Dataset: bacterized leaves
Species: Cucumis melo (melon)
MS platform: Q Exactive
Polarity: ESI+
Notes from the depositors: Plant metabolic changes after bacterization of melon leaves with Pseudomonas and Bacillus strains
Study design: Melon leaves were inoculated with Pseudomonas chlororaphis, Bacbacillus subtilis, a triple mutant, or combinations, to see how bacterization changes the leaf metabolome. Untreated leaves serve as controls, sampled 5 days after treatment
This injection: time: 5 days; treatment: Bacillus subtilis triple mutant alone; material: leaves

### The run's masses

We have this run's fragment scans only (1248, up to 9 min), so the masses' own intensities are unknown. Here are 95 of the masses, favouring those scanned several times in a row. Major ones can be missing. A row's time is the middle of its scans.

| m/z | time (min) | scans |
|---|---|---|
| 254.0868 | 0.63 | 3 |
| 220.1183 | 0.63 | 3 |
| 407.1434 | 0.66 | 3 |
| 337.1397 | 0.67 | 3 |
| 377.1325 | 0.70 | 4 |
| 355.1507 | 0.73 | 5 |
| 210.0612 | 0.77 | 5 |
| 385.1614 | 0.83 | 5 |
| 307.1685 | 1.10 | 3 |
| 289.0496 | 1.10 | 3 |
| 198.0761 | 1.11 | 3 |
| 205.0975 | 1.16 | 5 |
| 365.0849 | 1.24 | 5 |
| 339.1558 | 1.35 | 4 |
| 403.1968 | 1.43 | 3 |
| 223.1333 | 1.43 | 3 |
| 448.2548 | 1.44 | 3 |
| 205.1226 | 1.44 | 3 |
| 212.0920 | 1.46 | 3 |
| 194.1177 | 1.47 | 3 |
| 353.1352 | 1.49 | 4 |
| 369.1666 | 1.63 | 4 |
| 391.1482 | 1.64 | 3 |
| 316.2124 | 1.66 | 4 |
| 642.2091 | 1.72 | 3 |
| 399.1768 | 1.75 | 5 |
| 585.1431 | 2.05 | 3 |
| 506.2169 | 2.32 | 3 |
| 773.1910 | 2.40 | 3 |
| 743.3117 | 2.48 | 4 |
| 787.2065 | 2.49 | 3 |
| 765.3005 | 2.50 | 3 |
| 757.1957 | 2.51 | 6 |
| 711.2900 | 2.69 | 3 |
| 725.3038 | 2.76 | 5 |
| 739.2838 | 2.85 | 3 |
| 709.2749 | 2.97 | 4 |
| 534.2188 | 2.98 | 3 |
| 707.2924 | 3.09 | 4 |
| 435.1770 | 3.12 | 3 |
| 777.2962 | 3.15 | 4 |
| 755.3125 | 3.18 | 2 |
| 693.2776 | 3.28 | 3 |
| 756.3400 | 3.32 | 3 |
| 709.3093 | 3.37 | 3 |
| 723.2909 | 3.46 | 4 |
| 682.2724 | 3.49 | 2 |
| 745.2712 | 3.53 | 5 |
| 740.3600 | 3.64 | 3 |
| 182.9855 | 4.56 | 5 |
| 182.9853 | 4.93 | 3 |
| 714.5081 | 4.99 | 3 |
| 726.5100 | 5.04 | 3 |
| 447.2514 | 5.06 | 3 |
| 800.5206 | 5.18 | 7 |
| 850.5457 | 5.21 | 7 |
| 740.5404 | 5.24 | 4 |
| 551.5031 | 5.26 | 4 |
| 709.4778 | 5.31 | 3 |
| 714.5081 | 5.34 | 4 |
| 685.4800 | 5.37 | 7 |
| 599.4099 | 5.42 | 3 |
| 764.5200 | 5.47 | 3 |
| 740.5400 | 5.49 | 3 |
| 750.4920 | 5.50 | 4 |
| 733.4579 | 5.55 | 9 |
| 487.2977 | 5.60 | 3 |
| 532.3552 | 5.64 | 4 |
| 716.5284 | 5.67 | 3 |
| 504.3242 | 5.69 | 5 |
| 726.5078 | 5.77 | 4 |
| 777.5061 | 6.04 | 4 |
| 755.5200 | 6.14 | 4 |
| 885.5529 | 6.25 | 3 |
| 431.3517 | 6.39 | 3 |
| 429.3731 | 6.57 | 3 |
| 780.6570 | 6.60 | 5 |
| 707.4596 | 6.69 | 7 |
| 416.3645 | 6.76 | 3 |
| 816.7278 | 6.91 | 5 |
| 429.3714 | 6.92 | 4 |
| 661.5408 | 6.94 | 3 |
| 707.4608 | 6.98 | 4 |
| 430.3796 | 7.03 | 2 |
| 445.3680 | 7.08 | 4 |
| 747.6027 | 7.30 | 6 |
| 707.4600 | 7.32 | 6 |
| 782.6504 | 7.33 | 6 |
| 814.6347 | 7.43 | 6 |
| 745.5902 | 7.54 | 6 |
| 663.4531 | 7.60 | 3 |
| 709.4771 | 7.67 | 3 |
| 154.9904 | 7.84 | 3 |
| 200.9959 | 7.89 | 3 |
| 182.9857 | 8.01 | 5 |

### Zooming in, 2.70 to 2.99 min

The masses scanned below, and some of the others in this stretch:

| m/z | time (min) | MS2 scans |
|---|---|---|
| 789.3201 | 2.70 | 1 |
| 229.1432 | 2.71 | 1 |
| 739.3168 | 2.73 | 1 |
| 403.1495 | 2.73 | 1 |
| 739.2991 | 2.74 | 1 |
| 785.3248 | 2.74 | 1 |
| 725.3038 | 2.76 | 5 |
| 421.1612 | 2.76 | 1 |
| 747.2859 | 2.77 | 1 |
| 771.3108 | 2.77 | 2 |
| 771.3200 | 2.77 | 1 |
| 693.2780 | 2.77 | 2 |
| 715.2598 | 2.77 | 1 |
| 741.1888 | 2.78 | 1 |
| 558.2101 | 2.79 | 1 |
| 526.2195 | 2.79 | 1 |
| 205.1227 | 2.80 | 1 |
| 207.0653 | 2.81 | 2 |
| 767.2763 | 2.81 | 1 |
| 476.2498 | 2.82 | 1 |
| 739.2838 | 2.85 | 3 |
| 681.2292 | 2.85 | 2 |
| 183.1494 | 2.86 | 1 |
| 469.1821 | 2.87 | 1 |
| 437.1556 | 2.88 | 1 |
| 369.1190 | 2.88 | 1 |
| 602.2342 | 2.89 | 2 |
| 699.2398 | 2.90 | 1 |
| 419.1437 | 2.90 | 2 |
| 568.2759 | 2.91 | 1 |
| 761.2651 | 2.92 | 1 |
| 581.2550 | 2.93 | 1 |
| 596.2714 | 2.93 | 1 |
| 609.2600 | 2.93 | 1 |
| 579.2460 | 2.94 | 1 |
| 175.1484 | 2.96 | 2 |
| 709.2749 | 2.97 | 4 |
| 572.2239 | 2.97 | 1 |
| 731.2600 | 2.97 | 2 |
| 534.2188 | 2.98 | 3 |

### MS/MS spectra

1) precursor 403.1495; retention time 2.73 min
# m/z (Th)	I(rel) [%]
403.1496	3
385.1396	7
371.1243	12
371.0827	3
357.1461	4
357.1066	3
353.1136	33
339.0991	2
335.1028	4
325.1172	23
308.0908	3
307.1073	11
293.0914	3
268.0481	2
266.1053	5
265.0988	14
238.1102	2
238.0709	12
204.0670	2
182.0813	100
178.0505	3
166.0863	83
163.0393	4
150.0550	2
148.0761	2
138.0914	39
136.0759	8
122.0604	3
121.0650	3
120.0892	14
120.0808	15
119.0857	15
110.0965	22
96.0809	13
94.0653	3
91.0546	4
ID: Tentative composition C20H23N2O7+. Another ion of the same compound would help confirm this. Estimated probability 0.82.
Assigned peaks:
  m/z 403.1496 C20H23N2O7+ precursor
  m/z 385.1396 C20H21N2O6+
  m/z 371.1243 C19H19N2O6+
  m/z 357.1461 C19H21N2O5+
  m/z 353.1136 C19H17N2O5+
  m/z 335.1028 C19H15N2O4+
  m/z 325.1172 C18H17N2O4+
  m/z 307.1073 C18H15N2O3+
  m/z 238.0709 C11H12NO5+
  m/z 182.0813 C9H12NO3+
  m/z 166.0863 C9H12NO2+
  m/z 163.0393 C9H7O3+
  m/z 138.0914 C8H12NO+
  m/z 136.0759 C8H10NO+
  m/z 120.0808 C8H10N+
  m/z 119.0857 C9H11+
  m/z 110.0965 C7H12N+
  m/z 96.0809 C6H10N+

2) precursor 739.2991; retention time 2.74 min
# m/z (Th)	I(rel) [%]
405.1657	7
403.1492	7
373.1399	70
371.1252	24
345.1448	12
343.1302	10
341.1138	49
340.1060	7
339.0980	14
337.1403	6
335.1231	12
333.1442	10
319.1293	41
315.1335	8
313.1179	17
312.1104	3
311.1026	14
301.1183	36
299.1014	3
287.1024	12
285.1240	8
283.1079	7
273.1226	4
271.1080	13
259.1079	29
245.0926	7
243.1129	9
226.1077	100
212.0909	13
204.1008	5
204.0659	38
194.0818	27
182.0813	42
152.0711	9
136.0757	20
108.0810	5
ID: Low-mass fragments fit 152.0711 C8H10NO2+, 136.0757 C8H10NO+, 108.0810 C7H10N+. Often a marker: 136.0757 (tyrosine immonium); isomers are possible.

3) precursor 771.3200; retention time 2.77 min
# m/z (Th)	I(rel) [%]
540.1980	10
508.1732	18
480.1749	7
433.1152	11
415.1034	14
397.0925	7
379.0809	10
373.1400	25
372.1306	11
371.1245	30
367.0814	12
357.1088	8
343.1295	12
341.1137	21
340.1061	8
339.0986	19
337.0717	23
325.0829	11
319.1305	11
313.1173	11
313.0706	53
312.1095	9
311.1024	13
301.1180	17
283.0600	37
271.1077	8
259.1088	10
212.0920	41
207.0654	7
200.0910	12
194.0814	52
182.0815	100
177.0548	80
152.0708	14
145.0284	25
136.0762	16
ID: Low-mass fragments fit 152.0708 C8H10NO2+, 136.0762 C8H10NO+. Often a marker: 136.0762 (tyrosine immonium); isomers are possible.

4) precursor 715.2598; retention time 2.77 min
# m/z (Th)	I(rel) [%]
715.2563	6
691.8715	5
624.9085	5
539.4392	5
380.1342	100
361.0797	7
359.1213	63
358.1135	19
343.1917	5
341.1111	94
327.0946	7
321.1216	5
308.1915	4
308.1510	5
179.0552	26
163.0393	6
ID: Tentative composition C35H40N4NaO11+. Estimated probability 0.57.
Assigned peaks:
  m/z 715.2563 C35H40N4NaO11+ precursor
  m/z 380.1342 C18H22NO8+
  m/z 361.0797 C18H14N2NaO5+
  m/z 358.1135 C15H20NO9+
  m/z 341.1111 C16H18N2NaO5+
  m/z 321.1216 C17H18N2NaO3+
  m/z 179.0552 C6H11O6+
  m/z 163.0393 C9H7O3+

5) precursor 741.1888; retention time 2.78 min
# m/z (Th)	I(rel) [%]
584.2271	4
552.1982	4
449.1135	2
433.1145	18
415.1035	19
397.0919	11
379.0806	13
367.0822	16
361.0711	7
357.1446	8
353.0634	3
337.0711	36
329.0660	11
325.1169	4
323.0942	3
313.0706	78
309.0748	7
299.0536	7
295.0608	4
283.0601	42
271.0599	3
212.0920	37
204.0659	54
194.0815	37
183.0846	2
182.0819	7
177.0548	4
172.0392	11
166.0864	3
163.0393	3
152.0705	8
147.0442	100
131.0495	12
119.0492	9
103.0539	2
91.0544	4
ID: Low-mass fragments fit 152.0705 C8H10NO2+. Ranked ion formulas (unconfirmed): C33H33N4O16+ 0.10.

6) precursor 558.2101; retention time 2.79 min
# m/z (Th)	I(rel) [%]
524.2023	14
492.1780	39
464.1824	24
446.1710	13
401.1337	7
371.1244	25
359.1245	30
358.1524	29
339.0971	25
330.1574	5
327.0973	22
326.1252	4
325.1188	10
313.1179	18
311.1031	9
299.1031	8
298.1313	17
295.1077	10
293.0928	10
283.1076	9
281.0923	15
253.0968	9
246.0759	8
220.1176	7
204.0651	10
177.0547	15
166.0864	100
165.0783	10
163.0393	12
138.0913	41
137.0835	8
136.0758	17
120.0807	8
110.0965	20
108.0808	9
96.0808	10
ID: Tentative composition C27H32N3O10+. Estimated probability 0.63.
Assigned peaks:
  m/z 492.1780 C26H26N3O7+
  m/z 464.1824 C25H26N3O6+
  m/z 446.1710 C25H24N3O5+
  m/z 401.1337 C20H21N2O7+
  m/z 371.1244 C19H19N2O6+
  m/z 359.1245 C18H19N2O6+
  m/z 358.1524 C19H22N2O5+•
  m/z 339.0971 C18H15N2O5+
  m/z 327.0973 C17H15N2O5+
  m/z 325.1188 C18H17N2O4+
  m/z 313.1179 C17H17N2O4+
  m/z 311.1031 C17H15N2O4+
  m/z 299.1031 C16H15N2O4+
  m/z 298.1313 C17H18N2O3+•
  m/z 295.1077 C17H15N2O3+
  m/z 293.0928 C17H13N2O3+
  m/z 283.1076 C16H15N2O3+
  m/z 281.0923 C16H13N2O3+
  m/z 253.0968 C15H13N2O2+
  m/z 246.0759 C13H12NO4+
  m/z 220.1176 C9H18NO5+
  m/z 204.0651 C11H10NO3+
  m/z 177.0547 C10H9O3+
  m/z 166.0864 C9H12NO2+
  m/z 163.0393 C9H7O3+
  m/z 138.0913 C8H12NO+
  m/z 136.0758 C8H10NO+
  m/z 120.0807 C8H10N+
  m/z 110.0965 C7H12N+
  m/z 108.0808 C7H10N+
  m/z 96.0808 C6H10N+

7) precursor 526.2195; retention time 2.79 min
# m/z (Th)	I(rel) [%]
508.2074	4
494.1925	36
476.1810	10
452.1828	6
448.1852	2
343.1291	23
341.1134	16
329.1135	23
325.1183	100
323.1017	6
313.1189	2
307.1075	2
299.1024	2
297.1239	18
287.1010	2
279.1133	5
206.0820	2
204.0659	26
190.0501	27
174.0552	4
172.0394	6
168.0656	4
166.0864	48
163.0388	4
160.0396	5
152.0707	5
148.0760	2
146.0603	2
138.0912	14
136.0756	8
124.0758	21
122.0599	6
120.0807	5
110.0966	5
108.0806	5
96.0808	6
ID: Ion C27H32N3O8+, likely [M+H]+ of C27H31N3O8; structure open. Estimated probability 0.80.
Assigned peaks:
  m/z 494.1925 C26H28N3O7+
  m/z 476.1810 C26H26N3O6+
  m/z 452.1828 C24H26N3O6+
  m/z 343.1291 C18H19N2O5+
  m/z 341.1134 C18H17N2O5+
  m/z 329.1135 C17H17N2O5+
  m/z 325.1183 C18H17N2O4+
  m/z 323.1017 C18H15N2O4+
  m/z 297.1239 C17H17N2O3+
  m/z 279.1133 C17H15N2O2+
  m/z 204.0659 C11H10NO3+
  m/z 190.0501 C10H8NO3+
  m/z 174.0552 C10H8NO2+
  m/z 172.0394 C10H6NO2+
  m/z 168.0656 C8H10NO3+
  m/z 166.0864 C9H12NO2+
  m/z 160.0396 C9H6NO2+
  m/z 152.0707 C8H10NO2+
  m/z 138.0912 C8H12NO+
  m/z 136.0756 C8H10NO+
  m/z 124.0758 C7H10NO+
  m/z 122.0599 C7H8NO+
  m/z 120.0807 C8H10N+
  m/z 110.0966 C7H12N+
  m/z 108.0806 C7H10N+
  m/z 96.0808 C6H10N+

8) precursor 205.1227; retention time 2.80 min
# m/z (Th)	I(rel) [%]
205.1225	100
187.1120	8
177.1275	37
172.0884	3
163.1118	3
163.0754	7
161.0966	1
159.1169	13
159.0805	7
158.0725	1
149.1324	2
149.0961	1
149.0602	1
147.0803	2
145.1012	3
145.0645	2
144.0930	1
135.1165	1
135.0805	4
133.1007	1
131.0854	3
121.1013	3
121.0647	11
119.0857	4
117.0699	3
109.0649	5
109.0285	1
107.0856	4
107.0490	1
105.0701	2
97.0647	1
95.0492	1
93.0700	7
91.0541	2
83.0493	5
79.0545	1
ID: Composition C13H17O2+; not identified further. Estimated probability 1.00.
Assigned peaks:
  m/z 205.1225 C13H17O2+ precursor
  m/z 187.1120 C13H15O+
  m/z 177.1275 C12H17O+
  m/z 163.1118 C11H15O+
  m/z 163.0754 C10H11O2+
  m/z 159.1169 C12H15+
  m/z 159.0805 C11H11O+
  m/z 149.1324 C11H17+
  m/z 147.0803 C10H11O+
  m/z 145.1012 C11H13+
  m/z 145.0645 C10H9O+
  m/z 135.0805 C9H11O+
  m/z 131.0854 C10H11+
  m/z 121.1013 C9H13+
  m/z 121.0647 C8H9O+
  m/z 119.0857 C9H11+
  m/z 117.0699 C9H9+
  m/z 109.0649 C7H9O+
  m/z 107.0856 C8H11+
  m/z 105.0701 C8H9+
  m/z 93.0700 C7H9+
  m/z 91.0541 C7H7+
  m/z 83.0493 C5H7O+

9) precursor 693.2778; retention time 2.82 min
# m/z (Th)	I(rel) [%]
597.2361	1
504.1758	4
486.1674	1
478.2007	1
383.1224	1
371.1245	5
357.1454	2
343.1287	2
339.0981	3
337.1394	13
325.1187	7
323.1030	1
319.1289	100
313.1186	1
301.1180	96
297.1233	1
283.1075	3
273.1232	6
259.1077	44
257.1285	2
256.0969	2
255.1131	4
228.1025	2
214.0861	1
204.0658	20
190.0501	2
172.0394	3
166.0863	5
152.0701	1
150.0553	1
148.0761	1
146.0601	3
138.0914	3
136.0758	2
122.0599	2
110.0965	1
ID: Ion C35H41N4O11+, likely [M+H]+ of C35H40N4O11; structure open. Estimated probability 0.71.
Assigned peaks:
  m/z 504.1758 C27H26N3O7+
  m/z 371.1245 C19H19N2O6+
  m/z 337.1394 C16H21N2O6+
  m/z 325.1187 C18H17N2O4+
  m/z 319.1289 C16H19N2O5+
  m/z 301.1180 C16H17N2O4+
  m/z 273.1232 C15H17N2O3+
  m/z 259.1077 C14H15N2O3+
  m/z 255.1131 C15H15N2O2+
  m/z 204.0658 C11H10NO3+
  m/z 166.0863 C9H12NO2+

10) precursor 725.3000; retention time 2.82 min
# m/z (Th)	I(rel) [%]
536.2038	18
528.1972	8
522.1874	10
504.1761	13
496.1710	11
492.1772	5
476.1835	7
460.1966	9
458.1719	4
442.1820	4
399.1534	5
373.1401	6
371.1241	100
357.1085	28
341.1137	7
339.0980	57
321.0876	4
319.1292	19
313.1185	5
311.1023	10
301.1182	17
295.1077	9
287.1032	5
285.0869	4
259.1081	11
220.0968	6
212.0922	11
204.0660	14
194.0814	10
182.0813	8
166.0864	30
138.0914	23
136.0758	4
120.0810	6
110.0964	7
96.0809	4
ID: Low-mass fragments fit 138.0914 C8H12NO+, 120.0810 C8H10N+, 110.0964 C7H12N+.

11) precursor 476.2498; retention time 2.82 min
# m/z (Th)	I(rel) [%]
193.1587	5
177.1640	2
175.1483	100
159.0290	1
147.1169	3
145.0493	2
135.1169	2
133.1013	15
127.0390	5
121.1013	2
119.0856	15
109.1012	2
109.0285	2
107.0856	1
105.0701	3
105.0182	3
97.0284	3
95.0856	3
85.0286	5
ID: Ion C22H38NO10+, likely [M+NH4]+ of C22H34O10; structure open. Estimated probability 0.95.
Structure candidates for C22H34O10 [M+NH4]+, most likely first:
  CC1=CC(=O)CC(C)(C)C1CCC(C)OC1OC(COC(=O)CC(=O)O)C(O)C(O)C1O 0.26
  other 0.74
Assigned peaks:
  m/z 193.1587 C13H21O+
  m/z 175.1483 C13H19+
  m/z 133.1013 C10H13+
  m/z 127.0390 C6H7O3+
  m/z 119.0856 C9H11+
  m/z 85.0286 C4H5O2+

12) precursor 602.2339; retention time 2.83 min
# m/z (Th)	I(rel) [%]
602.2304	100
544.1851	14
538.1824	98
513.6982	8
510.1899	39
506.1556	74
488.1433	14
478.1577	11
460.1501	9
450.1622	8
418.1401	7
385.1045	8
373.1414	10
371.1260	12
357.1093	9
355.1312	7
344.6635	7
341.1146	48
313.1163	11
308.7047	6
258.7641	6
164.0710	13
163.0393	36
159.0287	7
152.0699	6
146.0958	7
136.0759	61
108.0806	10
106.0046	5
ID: Low-mass fragments fit 136.0759 C8H10NO+, 108.0806 C7H10N+. Often a marker: 136.0759 (tyrosine immonium); isomers are possible.

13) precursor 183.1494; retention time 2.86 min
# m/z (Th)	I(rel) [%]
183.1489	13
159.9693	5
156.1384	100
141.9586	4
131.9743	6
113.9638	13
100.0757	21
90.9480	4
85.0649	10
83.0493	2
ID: Ion C10H19N2O+, likely [M+H]+ of C10H18N2O; structure open. Estimated probability 0.95.
Assigned peaks:
  m/z 183.1489 C10H19N2O+ precursor
  m/z 156.1384 C9H18NO+
  m/z 100.0757 C5H10NO+
  m/z 85.0649 C5H9O+

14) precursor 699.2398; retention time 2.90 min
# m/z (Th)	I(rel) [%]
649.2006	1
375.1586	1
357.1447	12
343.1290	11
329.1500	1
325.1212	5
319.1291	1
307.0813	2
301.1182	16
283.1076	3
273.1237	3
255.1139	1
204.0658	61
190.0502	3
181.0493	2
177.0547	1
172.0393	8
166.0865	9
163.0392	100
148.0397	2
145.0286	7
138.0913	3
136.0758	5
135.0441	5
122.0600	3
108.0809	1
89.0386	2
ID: Ranked ion formulas (unconfirmed): C34H39N2O14+ 0.20.

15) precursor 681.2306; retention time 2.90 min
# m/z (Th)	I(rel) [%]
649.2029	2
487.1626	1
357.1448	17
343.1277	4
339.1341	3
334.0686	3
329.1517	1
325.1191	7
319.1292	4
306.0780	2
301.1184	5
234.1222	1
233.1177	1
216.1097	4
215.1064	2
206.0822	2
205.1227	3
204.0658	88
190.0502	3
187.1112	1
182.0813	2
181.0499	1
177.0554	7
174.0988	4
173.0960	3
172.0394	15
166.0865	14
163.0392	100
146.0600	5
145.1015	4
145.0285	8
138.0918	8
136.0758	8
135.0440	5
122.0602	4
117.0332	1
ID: Tentative composition C34H37N2O13+. Estimated probability 0.51.
Assigned peaks:
  m/z 357.1448 C19H21N2O5+
  m/z 325.1191 C18H17N2O4+
  m/z 301.1184 C16H17N2O4+
  m/z 204.0658 C11H10NO3+
  m/z 177.0554 C10H9O3+
  m/z 172.0394 C10H6NO2+
  m/z 166.0865 C9H12NO2+
  m/z 163.0392 C9H7O3+
  m/z 146.0600 C9H8NO+
  m/z 145.0285 C9H5O2+
  m/z 138.0918 C8H12NO+
  m/z 136.0758 C8H10NO+
  m/z 135.0440 C8H7O2+

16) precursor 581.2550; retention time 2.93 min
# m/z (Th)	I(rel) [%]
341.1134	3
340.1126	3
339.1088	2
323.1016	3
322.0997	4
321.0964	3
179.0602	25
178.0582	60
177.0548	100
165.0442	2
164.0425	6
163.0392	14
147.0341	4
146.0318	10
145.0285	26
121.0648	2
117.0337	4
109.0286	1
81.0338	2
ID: Ranked ion formulas (unconfirmed): C27H42N4O6PS+ 0.09.

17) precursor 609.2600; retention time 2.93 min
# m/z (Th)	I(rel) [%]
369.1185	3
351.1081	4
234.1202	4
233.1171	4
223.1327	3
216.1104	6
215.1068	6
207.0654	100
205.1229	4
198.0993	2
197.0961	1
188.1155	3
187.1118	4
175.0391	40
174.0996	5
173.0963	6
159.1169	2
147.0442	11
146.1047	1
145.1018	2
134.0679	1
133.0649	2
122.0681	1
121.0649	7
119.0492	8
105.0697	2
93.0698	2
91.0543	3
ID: Low-mass fragments fit 121.0649 C8H9O+. Ranked ion formulas (unconfirmed): C36H37N2O7+ 0.19.

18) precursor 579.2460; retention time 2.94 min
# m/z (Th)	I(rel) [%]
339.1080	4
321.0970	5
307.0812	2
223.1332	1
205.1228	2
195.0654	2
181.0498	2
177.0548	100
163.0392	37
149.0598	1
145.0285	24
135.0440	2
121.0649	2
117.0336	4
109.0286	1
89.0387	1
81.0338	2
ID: Tentative composition C29H39O12+. Estimated probability 0.50.
Assigned peaks:
  m/z 339.1080 C16H19O8+
  m/z 321.0970 C16H17O7+
  m/z 177.0548 C10H9O3+
  m/z 163.0392 C9H7O3+
  m/z 145.0285 C9H5O2+

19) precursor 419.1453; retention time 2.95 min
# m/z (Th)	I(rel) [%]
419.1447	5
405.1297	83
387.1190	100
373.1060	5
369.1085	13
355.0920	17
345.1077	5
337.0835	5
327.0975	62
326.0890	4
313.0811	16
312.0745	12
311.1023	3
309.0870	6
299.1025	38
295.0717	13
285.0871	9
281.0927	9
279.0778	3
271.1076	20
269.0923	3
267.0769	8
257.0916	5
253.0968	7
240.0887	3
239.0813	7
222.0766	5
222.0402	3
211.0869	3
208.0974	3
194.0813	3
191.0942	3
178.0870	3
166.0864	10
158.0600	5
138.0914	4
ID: Tentative composition C20H23N2O8+. Estimated probability 0.63.
Assigned peaks:
  m/z 419.1447 C20H23N2O8+ precursor
  m/z 405.1297 C19H21N2O8+
  m/z 387.1190 C19H19N2O7+
  m/z 369.1085 C19H17N2O6+
  m/z 355.0920 C18H15N2O6+
  m/z 345.1077 C17H17N2O6+
  m/z 337.0835 C18H13N2O5+
  m/z 327.0975 C17H15N2O5+
  m/z 313.0811 C16H13N2O5+
  m/z 312.0745 C16H12N2O5+•
  m/z 309.0870 C17H13N2O4+
  m/z 299.1025 C16H15N2O4+
  m/z 285.0871 C15H13N2O4+
  m/z 281.0927 C16H13N2O3+
  m/z 271.1076 C15H15N2O3+
  m/z 267.0769 C15H11N2O3+
  m/z 257.0916 C14H13N2O3+
  m/z 253.0968 C15H13N2O2+
  m/z 239.0813 C14H11N2O2+
  m/z 222.0766 C11H12NO4+
  m/z 166.0864 C9H12NO2+
  m/z 158.0600 C10H8NO+
  m/z 138.0914 C8H12NO+

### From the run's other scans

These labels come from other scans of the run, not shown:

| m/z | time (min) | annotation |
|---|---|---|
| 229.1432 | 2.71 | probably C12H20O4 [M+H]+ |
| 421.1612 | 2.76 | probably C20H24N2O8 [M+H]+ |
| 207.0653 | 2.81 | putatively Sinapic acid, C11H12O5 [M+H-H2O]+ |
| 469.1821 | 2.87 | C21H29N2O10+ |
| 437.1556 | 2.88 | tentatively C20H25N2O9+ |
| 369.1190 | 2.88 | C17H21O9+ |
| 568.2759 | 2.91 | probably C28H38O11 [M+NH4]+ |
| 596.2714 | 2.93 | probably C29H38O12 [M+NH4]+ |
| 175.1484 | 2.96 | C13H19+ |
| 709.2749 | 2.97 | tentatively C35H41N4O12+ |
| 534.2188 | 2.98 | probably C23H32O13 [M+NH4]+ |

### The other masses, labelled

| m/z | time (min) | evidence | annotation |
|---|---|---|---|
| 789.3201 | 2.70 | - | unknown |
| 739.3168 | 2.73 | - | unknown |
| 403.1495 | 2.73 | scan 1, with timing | probably [M+H-H2O]+ of the molecule that gives 421.1612 (C20H24N2O8) |
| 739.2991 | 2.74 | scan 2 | unknown |
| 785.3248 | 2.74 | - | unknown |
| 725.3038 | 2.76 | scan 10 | unknown |
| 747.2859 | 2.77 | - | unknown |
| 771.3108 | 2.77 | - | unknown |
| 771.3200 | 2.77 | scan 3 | unknown |
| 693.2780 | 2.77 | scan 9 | probably C35H40N4O11 [M+H]+ |
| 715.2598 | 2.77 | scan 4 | tentatively C35H40N4NaO11+ |
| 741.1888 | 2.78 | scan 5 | unknown |
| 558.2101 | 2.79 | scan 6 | tentatively C27H32N3O10+ |
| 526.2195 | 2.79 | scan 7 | probably C27H31N3O8 [M+H]+ |
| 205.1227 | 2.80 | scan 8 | C13H17O2+ |
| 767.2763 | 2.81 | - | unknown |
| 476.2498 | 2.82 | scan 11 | probably C22H34O10 [M+NH4]+ |
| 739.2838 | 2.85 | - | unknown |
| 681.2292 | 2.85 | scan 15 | tentatively C34H37N2O13+ |
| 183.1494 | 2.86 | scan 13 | probably C10H18N2O [M+H]+ |
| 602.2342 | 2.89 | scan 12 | unknown |
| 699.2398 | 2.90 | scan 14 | unknown |
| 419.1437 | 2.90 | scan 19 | tentatively C20H23N2O8+ |
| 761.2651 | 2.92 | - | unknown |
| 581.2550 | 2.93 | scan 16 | unknown |
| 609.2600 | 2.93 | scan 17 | unknown |
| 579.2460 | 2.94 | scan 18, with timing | probably [M+H]+ of the molecule that gives 596.2714 (C29H38O12) |
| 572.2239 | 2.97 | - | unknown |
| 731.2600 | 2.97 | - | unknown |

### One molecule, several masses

- At 2.76 min, 2 masses probably come from one molecule, C20H24N2O8: 421.1612 [M+H]+ and 403.1495 [M+H-H2O]+.
- At 2.93 min, 2 masses probably come from one molecule, C29H38O12: 596.2714 [M+NH4]+ and 579.2460 [M+H]+.